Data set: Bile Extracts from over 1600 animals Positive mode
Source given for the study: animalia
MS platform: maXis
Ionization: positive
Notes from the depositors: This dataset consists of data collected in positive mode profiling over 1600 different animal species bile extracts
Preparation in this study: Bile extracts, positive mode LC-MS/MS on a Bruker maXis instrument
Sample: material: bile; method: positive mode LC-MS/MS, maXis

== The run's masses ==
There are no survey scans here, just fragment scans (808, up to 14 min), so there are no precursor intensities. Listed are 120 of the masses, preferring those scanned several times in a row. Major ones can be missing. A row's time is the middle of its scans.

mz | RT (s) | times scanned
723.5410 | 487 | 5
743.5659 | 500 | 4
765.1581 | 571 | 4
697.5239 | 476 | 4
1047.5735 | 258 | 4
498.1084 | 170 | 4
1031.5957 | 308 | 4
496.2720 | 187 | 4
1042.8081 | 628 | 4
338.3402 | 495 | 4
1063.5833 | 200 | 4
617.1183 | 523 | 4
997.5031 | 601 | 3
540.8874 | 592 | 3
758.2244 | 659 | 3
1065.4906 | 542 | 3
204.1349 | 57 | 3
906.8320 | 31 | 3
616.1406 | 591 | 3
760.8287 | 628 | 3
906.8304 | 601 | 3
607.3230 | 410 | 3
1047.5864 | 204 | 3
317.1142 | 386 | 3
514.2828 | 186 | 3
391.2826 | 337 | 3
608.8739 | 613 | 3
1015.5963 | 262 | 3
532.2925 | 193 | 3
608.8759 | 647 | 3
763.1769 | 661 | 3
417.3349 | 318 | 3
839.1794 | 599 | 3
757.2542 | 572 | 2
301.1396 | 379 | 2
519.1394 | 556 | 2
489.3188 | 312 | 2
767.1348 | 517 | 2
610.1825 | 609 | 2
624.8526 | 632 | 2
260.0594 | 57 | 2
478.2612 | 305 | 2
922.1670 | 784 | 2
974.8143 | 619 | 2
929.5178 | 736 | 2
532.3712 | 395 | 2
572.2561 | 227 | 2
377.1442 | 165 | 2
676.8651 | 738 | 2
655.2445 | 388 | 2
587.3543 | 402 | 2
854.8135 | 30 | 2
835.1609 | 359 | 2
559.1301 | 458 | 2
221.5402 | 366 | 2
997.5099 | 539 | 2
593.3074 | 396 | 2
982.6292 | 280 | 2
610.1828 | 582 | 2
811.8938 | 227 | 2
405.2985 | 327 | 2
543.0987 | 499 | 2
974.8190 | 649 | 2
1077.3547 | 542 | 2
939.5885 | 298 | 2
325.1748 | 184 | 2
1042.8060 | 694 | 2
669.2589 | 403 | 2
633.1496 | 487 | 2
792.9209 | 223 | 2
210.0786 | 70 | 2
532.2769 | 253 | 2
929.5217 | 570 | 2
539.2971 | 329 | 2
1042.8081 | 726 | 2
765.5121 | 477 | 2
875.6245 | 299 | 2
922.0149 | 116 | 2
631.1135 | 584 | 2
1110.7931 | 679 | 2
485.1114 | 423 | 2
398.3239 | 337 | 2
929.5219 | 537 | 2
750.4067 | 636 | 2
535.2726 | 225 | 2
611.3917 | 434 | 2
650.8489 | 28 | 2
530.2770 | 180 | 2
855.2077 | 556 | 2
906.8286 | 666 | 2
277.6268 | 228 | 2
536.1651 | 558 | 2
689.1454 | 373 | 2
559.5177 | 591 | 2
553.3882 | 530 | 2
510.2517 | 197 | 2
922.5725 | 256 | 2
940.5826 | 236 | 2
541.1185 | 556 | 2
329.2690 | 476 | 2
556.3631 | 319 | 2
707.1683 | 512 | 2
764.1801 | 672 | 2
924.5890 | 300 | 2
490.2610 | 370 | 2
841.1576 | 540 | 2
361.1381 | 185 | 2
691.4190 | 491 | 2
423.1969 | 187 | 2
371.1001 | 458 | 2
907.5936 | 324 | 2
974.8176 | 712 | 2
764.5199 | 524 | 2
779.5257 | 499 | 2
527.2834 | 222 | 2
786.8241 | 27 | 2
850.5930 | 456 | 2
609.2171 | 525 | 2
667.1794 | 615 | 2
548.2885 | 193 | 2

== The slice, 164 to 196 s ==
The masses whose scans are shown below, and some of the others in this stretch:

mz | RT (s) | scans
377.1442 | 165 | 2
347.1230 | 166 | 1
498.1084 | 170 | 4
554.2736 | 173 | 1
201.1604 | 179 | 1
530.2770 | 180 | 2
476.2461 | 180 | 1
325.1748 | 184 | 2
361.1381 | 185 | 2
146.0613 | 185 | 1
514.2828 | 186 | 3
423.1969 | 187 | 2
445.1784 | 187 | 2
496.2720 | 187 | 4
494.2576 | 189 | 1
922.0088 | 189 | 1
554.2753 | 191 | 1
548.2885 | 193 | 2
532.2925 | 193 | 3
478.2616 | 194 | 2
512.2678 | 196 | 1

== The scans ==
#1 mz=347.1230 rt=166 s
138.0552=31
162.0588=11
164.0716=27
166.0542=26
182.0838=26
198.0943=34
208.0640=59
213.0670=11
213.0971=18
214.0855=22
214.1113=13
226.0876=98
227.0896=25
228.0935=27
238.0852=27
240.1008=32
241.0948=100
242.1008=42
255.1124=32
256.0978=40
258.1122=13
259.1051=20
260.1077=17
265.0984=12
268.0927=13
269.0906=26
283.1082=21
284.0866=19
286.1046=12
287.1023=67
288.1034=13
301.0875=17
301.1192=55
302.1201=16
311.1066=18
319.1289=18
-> Likely formula C17H18N2O6 ([M+H]+, ion C17H19N2O6+).
Peak formulas, by exact mass:
319.1289 = C16H19N2O5+ (CO lost)
301.1192 = C16H17N2O4+ (CH2O2 lost)
287.1023 = C15H15N2O4+ (C2H4O2 lost)
283.1082 = C16H15N2O3+ (CH2O2 + H2O lost)
269.0906 = C15H13N2O3+ (C2H6O3 lost)
268.0927 = C13H16O6+•
265.0984 = C16H13N2O2+
258.1122 = C15H16NO3+ (C2H3NO3 lost)
256.0978 = C15H14NO3+ (C2H5NO3 lost)
255.1124 = C15H15N2O2+ (C2H4O4 lost)
241.0948 = C11H15NO5+•
240.1008 = C15H14NO2+
238.0852 = C15H12NO2+
226.0876 = C14H12NO2+
214.1113 = C13H14N2O+•
214.0855 = C13H12NO2+
213.0670 = C12H9N2O2+
208.0640 = C13H8N2O+•
182.0838 = C12H10N2+•
164.0716 = C9H10NO2+
138.0552 = C7H8NO2+

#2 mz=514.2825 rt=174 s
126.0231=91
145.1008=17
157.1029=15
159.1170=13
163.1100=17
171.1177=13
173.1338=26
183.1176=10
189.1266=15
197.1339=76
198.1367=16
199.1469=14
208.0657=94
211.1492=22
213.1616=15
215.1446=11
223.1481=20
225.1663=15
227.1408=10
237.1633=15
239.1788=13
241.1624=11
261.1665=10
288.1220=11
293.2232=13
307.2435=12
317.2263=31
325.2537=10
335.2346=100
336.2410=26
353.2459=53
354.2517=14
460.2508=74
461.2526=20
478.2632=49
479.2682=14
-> Likely formula C26H43NO7S ([M+H]+, ion C26H44NO7S+). This scan alone may not settle the call.
Peak formulas, by exact mass:
478.2632 = C26H40NO5S+ (2 H2O lost)
460.2508 = C26H38NO4S+ (3 H2O lost)
353.2459 = C24H33O2+
336.2410 = C16H34NO6+
335.2346 = C24H31O+
317.2263 = C24H29+
288.1220 = C13H20O7+•
261.1665 = C17H25S+
241.1624 = C14H25OS+
239.1788 = C18H23+
237.1633 = C18H21+
225.1663 = C14H25S+
223.1481 = C17H19+
215.1446 = C15H19O+
211.1492 = C16H19+
199.1469 = C15H19+
197.1339 = C15H17+
189.1266 = C13H17O+
183.1176 = C14H15+
173.1338 = C13H17+
171.1177 = C13H15+
159.1170 = C12H15+
145.1008 = C11H13+
126.0231 = C2H8NO3S+
Candidates for C26H43NO7S [M+H]+, with the chance of each:
7-oxo-taurodeoxycholate, CC(CCC(=O)NCCS(=O)(=O)O)C1CCC2C3C(=O)CC4CC(O)CCC4(C)C3CC(O)C12C: 0.08
CC(CCC(=O)NCCS(=O)(=O)O)C1CCC2C3C(=O)C(O)C4CC(O)CCC4(C)C3CCC12C (in silico): 0.04
not listed: 0.88

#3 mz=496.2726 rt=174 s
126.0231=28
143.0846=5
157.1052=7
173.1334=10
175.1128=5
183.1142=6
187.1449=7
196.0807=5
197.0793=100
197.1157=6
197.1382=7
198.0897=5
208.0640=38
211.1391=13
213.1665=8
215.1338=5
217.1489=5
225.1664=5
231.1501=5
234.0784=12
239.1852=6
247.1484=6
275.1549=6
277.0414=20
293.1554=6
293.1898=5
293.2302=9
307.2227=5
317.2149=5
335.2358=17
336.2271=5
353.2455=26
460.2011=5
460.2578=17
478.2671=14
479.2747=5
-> Ion formula probably C26H42NO6S+. This scan alone may not settle the call.

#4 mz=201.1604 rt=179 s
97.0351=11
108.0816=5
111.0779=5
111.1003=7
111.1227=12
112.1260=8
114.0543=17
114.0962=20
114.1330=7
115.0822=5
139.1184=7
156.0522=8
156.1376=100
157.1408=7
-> Ion formula probably C10H21N2O2+. May be an in-source fragment.
Peak formulas, by exact mass:
156.1376 = C9H18NO+ (CH3NO lost)
114.0543 = C5H8NO2+ (C5H13N lost)
108.0816 = C7H10N+

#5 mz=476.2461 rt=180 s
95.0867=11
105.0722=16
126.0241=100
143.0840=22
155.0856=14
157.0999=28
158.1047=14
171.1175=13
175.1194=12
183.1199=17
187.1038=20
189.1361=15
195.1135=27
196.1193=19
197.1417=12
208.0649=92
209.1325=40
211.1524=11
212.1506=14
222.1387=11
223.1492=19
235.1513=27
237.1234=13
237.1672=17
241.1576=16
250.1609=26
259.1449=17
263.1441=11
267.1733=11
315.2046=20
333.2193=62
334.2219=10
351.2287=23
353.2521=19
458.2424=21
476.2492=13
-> Likely formula C26H41NO7S ([M+H-2H2O]+, ion C26H38NO5S+). Class: Steroids and steroid derivatives.
Peak formulas, by exact mass:
476.2492 = C26H38NO5S+ (precursor)
333.2193 = C24H29O+
267.1733 = C19H23O+
263.1441 = C19H19O+
241.1576 = C17H21O+
237.1672 = C15H25S+
235.1513 = C15H23S+
223.1492 = C17H19+
211.1524 = C13H23S+
209.1325 = C16H17+
208.0649 = C7H14NO4S+
196.1193 = C7H18NO5+
183.1199 = C11H19S+
171.1175 = C13H15+
155.0856 = C12H11+
105.0722 = C5H13S+
95.0867 = C7H11+

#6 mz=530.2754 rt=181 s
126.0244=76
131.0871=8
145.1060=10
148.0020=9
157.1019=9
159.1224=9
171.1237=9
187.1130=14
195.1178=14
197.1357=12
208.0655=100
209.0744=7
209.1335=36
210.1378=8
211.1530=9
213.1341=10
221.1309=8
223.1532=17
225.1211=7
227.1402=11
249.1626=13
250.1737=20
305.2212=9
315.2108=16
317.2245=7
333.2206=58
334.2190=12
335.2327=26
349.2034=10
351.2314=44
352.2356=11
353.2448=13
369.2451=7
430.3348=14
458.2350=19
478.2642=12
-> Likely formula C26H43NO8S ([M+H]+, ion C26H44NO8S+). Class: Steroids and steroid derivatives.
Peak formulas, by exact mass:
458.2350 = C26H36NO4S+
351.2314 = C24H31O2+
333.2206 = C24H29O+
317.2245 = C24H29+
315.2108 = C24H27+
249.1626 = C19H21+
211.1530 = C13H23S+
209.1335 = C16H17+
208.0655 = C7H14NO4S+
197.1357 = C12H21S+
195.1178 = C15H15+
187.1130 = C13H15O+
157.1019 = C12H13+
Candidates for C26H43NO8S [M+H]+, with the chance of each:
CC(C=CC(=O)NCCS(=O)(=O)O)C1CCC2C3C(O)C(O)C4CC(O)CCC4(C)C3CC(O)C12C: 0.12
CC(CCC(=O)NCCS(=O)(=O)O)C1C(O)CC2C3C(O)CC4CC(=O)CCC4(C)C3CC(O)C21C (in silico): 0.04
not listed: 0.84

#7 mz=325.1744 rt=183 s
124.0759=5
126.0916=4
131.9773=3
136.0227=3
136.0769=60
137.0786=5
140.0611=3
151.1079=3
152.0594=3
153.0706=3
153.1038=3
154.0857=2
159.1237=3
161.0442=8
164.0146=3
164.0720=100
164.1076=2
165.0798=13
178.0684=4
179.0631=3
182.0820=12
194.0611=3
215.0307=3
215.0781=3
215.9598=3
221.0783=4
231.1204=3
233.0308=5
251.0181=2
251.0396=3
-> Ion formula probably C16H25N2O5+. This spectrum alone may not be enough to confirm it.
Peak formulas, by exact mass:
182.0820 = C9H12NO3+
165.0798 = C9H11NO2+•
164.0720 = C9H10NO2+
161.0442 = C6H9O5+
136.0769 = C8H10NO+
126.0916 = C7H12NO+
124.0759 = C7H10NO+

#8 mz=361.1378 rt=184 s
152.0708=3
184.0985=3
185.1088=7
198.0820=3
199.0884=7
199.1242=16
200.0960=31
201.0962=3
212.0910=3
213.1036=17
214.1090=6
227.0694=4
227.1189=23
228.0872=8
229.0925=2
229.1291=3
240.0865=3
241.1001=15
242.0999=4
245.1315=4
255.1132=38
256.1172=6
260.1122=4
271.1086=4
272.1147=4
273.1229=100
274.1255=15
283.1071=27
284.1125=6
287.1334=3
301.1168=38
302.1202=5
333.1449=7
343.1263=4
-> Likely formula C18H20N2O6 ([M+H]+, ion C18H21N2O6+).
Peak formulas, by exact mass:
333.1449 = C17H21N2O5+ (CO lost)
301.1168 = C16H17N2O4+ (C2H4O2 lost)
283.1071 = C16H15N2O3+ (C2H6O3 lost)
273.1229 = C15H17N2O3+ (C3H4O3 lost)
272.1147 = C12H18NO6+ (C6H3N lost)
255.1132 = C15H15N2O2+
228.0872 = C10H14NO5+
227.1189 = C14H15N2O+
213.1036 = C13H13N2O+
200.0960 = C12H12N2O+•
199.1242 = C13H15N2+
185.1088 = C12H13N2+
Candidates for C18H20N2O6 [M+H]+, with the chance of each:
CC1=C(CCC(=O)O)C(=Cc2[nH]c(C=O)c(C)c2CCC(=O)O)NC1=O (in silico): 0.09
Cc1c(-c2[nH]c(C=O)c(CCC(=O)O)c2C)[nH]c(C=O)c1CCC(=O)O (in silico): 0.03
Cc1c(C=O)[nH]c(-c2[nH]c(C=O)c(C)c2CCC(=O)O)c1CCC(=O)O (in silico): 0.03
not listed: 0.85

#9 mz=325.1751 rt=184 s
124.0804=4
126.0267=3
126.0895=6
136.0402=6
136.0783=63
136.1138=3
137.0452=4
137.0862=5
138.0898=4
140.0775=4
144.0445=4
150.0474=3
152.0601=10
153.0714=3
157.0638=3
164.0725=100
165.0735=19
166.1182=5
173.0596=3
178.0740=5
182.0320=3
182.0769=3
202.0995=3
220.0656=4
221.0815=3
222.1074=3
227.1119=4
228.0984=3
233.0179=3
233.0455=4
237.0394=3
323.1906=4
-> Ion formula probably C16H25N2O5+. This spectrum alone may not be enough to confirm it. Much of the strong signal is not assigned to this ion.

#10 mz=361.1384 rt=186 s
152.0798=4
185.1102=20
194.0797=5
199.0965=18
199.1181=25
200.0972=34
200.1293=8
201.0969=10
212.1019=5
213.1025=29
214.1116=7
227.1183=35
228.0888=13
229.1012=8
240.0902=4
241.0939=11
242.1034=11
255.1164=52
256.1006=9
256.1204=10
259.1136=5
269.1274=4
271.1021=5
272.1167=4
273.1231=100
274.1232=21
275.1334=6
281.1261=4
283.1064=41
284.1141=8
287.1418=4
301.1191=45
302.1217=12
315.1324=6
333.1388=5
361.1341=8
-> Likely formula C18H20N2O6 ([M+H]+, ion C18H21N2O6+).
Peak formulas, by exact mass:
315.1324 = C17H19N2O4+ (CH2O2 lost)
301.1191 = C16H17N2O4+ (C2H4O2 lost)
284.1141 = C13H18NO6+ (C5H3N lost)
283.1064 = C16H15N2O3+ (C2H6O3 lost)
273.1231 = C15H17N2O3+ (C3H4O3 lost)
269.1274 = C16H17N2O2+ (C2H4O4 lost)
242.1034 = C11H16NO5+
241.0939 = C11H15NO5+•
228.0888 = C13H12N2O2+•
227.1183 = C14H15N2O+
213.1025 = C13H13N2O+
199.0965 = C10H15O4+

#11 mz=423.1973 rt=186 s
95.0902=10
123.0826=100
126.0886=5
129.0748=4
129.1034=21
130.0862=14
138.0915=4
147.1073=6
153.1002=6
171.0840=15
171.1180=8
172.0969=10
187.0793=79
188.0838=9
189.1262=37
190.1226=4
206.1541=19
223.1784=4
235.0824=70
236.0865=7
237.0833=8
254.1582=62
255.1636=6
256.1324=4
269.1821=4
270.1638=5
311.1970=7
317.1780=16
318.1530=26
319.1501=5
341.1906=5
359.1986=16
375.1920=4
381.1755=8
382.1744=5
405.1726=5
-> Low-mass fragments fit 171.1180 C13H15+, 129.1034 C6H13N2O+. No confident formula. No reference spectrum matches.

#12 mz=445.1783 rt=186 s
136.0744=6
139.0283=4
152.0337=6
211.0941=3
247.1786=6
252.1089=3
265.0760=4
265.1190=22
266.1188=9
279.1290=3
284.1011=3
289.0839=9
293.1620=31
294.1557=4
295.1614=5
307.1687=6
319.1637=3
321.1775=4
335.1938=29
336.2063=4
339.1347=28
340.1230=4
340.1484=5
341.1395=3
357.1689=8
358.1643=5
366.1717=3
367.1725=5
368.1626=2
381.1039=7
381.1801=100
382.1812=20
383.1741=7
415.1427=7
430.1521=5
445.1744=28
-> Candidate ion formulas, none certain: C23H29N2O5S+, score 0.24. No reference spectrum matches.

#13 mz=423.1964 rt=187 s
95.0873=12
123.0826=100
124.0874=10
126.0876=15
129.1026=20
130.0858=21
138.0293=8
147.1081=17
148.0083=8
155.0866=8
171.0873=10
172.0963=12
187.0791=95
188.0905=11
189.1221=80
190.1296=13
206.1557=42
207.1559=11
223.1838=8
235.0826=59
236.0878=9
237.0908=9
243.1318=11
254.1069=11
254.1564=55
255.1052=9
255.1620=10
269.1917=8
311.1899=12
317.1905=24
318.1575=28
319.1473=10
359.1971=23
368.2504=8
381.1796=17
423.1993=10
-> Low-mass fragments fit 155.0866 C12H11+, 138.0293 C5H4N3O2+. No confident formula. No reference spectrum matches.

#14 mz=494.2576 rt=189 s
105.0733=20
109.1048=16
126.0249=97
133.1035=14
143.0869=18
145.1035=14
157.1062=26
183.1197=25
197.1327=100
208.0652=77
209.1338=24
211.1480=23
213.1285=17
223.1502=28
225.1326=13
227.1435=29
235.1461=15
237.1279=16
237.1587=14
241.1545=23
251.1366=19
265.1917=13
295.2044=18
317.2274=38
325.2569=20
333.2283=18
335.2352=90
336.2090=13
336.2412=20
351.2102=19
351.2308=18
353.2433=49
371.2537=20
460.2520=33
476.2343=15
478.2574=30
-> Ion formula probably C26H40NO6S+. This scan alone may not settle the call.
Peak formulas, by exact mass:
351.2308 = C24H31O2+
336.2090 = C23H28O2+•
335.2352 = C24H31O+
333.2283 = C17H33O6+
325.2569 = C20H37OS+
317.2274 = C24H29+
295.2044 = C21H27O+
237.1279 = C17H17O+
227.1435 = C16H19O+
223.1502 = C14H23S+
213.1285 = C15H17O+
211.1480 = C16H19+
209.1338 = C16H17+
208.0652 = C7H14NO4S+
197.1327 = C15H17+
183.1197 = C11H19S+
145.1035 = C8H17S+
133.1035 = C7H17S+
105.0733 = C5H13S+

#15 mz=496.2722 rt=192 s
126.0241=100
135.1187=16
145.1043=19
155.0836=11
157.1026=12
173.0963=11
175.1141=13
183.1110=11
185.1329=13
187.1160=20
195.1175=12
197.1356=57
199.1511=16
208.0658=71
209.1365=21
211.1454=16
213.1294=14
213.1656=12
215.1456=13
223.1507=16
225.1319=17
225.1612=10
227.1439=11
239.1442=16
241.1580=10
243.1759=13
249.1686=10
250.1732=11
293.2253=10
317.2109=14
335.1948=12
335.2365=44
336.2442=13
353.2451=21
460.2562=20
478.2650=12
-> Ion formula C26H42NO6S+; adduct and structure open. This scan alone may not settle the call.
Peak formulas, by exact mass:
478.2650 = C26H40NO5S+ (H2O lost)
353.2451 = C24H33O2+
336.2442 = C24H32O+•
335.2365 = C24H31O+
317.2109 = C20H29O3+
293.2253 = C22H29+
243.1759 = C17H23O+
241.1580 = C17H21O+
239.1442 = C17H19O+
227.1439 = C16H19O+
223.1507 = C14H23S+
215.1456 = C12H23OS+
213.1656 = C16H21+
213.1294 = C12H21OS+
209.1365 = C13H21S+
199.1511 = C12H23S+
197.1356 = C12H21S+
195.1175 = C15H15+
187.1160 = C10H19OS+
185.1329 = C14H17+
175.1141 = C9H19OS+
173.0963 = C12H13O+
145.1043 = C8H17S+

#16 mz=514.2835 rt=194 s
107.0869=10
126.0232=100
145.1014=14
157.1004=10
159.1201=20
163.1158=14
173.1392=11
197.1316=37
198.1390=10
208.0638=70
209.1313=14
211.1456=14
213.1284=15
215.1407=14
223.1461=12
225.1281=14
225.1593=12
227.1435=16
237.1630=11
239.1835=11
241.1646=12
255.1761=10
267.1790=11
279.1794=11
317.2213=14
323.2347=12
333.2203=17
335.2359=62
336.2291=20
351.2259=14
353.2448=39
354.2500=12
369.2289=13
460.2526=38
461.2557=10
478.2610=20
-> Likely formula C26H43NO7S ([M+H]+, ion C26H44NO7S+).
Peak formulas, by exact mass:
478.2610 = C26H40NO5S+ (2 H2O lost)
460.2526 = C26H38NO4S+ (3 H2O lost)
336.2291 = C20H32O4+•
335.2359 = C24H31O+
333.2203 = C24H29O+
323.2347 = C23H31O+
239.1835 = C15H27S+
237.1630 = C18H21+
227.1435 = C16H19O+
225.1281 = C16H17O+
213.1284 = C15H17O+
209.1313 = C16H17+
208.0638 = C7H14NO4S+
197.1316 = C15H17+
163.1158 = C8H19OS+
159.1201 = C9H19S+
157.1004 = C12H13+
145.1014 = C11H13+
126.0232 = C2H8NO3S+
107.0869 = C8H11+
Candidates for C26H43NO7S [M+H]+, with the chance of each:
7-oxo-taurodeoxycholate, CC(CCC(=O)NCCS(=O)(=O)O)C1CCC2C3C(=O)CC4CC(O)CCC4(C)C3CC(O)C12C: 0.11
CC(CCC(=O)NCCS(=O)(=O)O)C1CCC2C3C(=O)C(O)C4CC(O)CCC4(C)C3CCC12C (in silico): 0.06
not listed: 0.83

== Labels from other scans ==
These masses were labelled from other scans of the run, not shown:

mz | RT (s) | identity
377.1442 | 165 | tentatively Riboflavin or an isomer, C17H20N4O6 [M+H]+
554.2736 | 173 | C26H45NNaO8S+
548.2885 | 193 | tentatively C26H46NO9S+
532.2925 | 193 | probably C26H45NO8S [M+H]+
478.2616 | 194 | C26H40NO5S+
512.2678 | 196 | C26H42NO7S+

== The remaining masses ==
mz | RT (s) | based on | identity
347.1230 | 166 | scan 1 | probably C17H18N2O6 [M+H]+
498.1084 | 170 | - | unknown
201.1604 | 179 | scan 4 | tentatively C10H21N2O2+
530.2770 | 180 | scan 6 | probably C26H43NO8S [M+H]+
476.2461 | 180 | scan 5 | probably C26H41NO7S [M+H-2H2O]+
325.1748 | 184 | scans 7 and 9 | tentatively C16H25N2O5+
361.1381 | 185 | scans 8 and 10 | probably C18H20N2O6 [M+H]+
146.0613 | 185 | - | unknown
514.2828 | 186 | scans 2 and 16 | probably C26H43NO7S [M+H]+
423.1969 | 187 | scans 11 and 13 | unknown
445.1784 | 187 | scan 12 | unknown
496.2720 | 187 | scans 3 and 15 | tentatively C26H42NO6S+
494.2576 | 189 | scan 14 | tentatively C26H40NO6S+
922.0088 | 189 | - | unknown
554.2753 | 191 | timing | probably [M+Na]+ of the molecule that gives 532.2925 (C26H45NO8S)

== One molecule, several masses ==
- At 193 s, 2 masses probably come from one molecule, C26H45NO8S: 532.2925 [M+H]+ and 554.2753 [M+Na]+.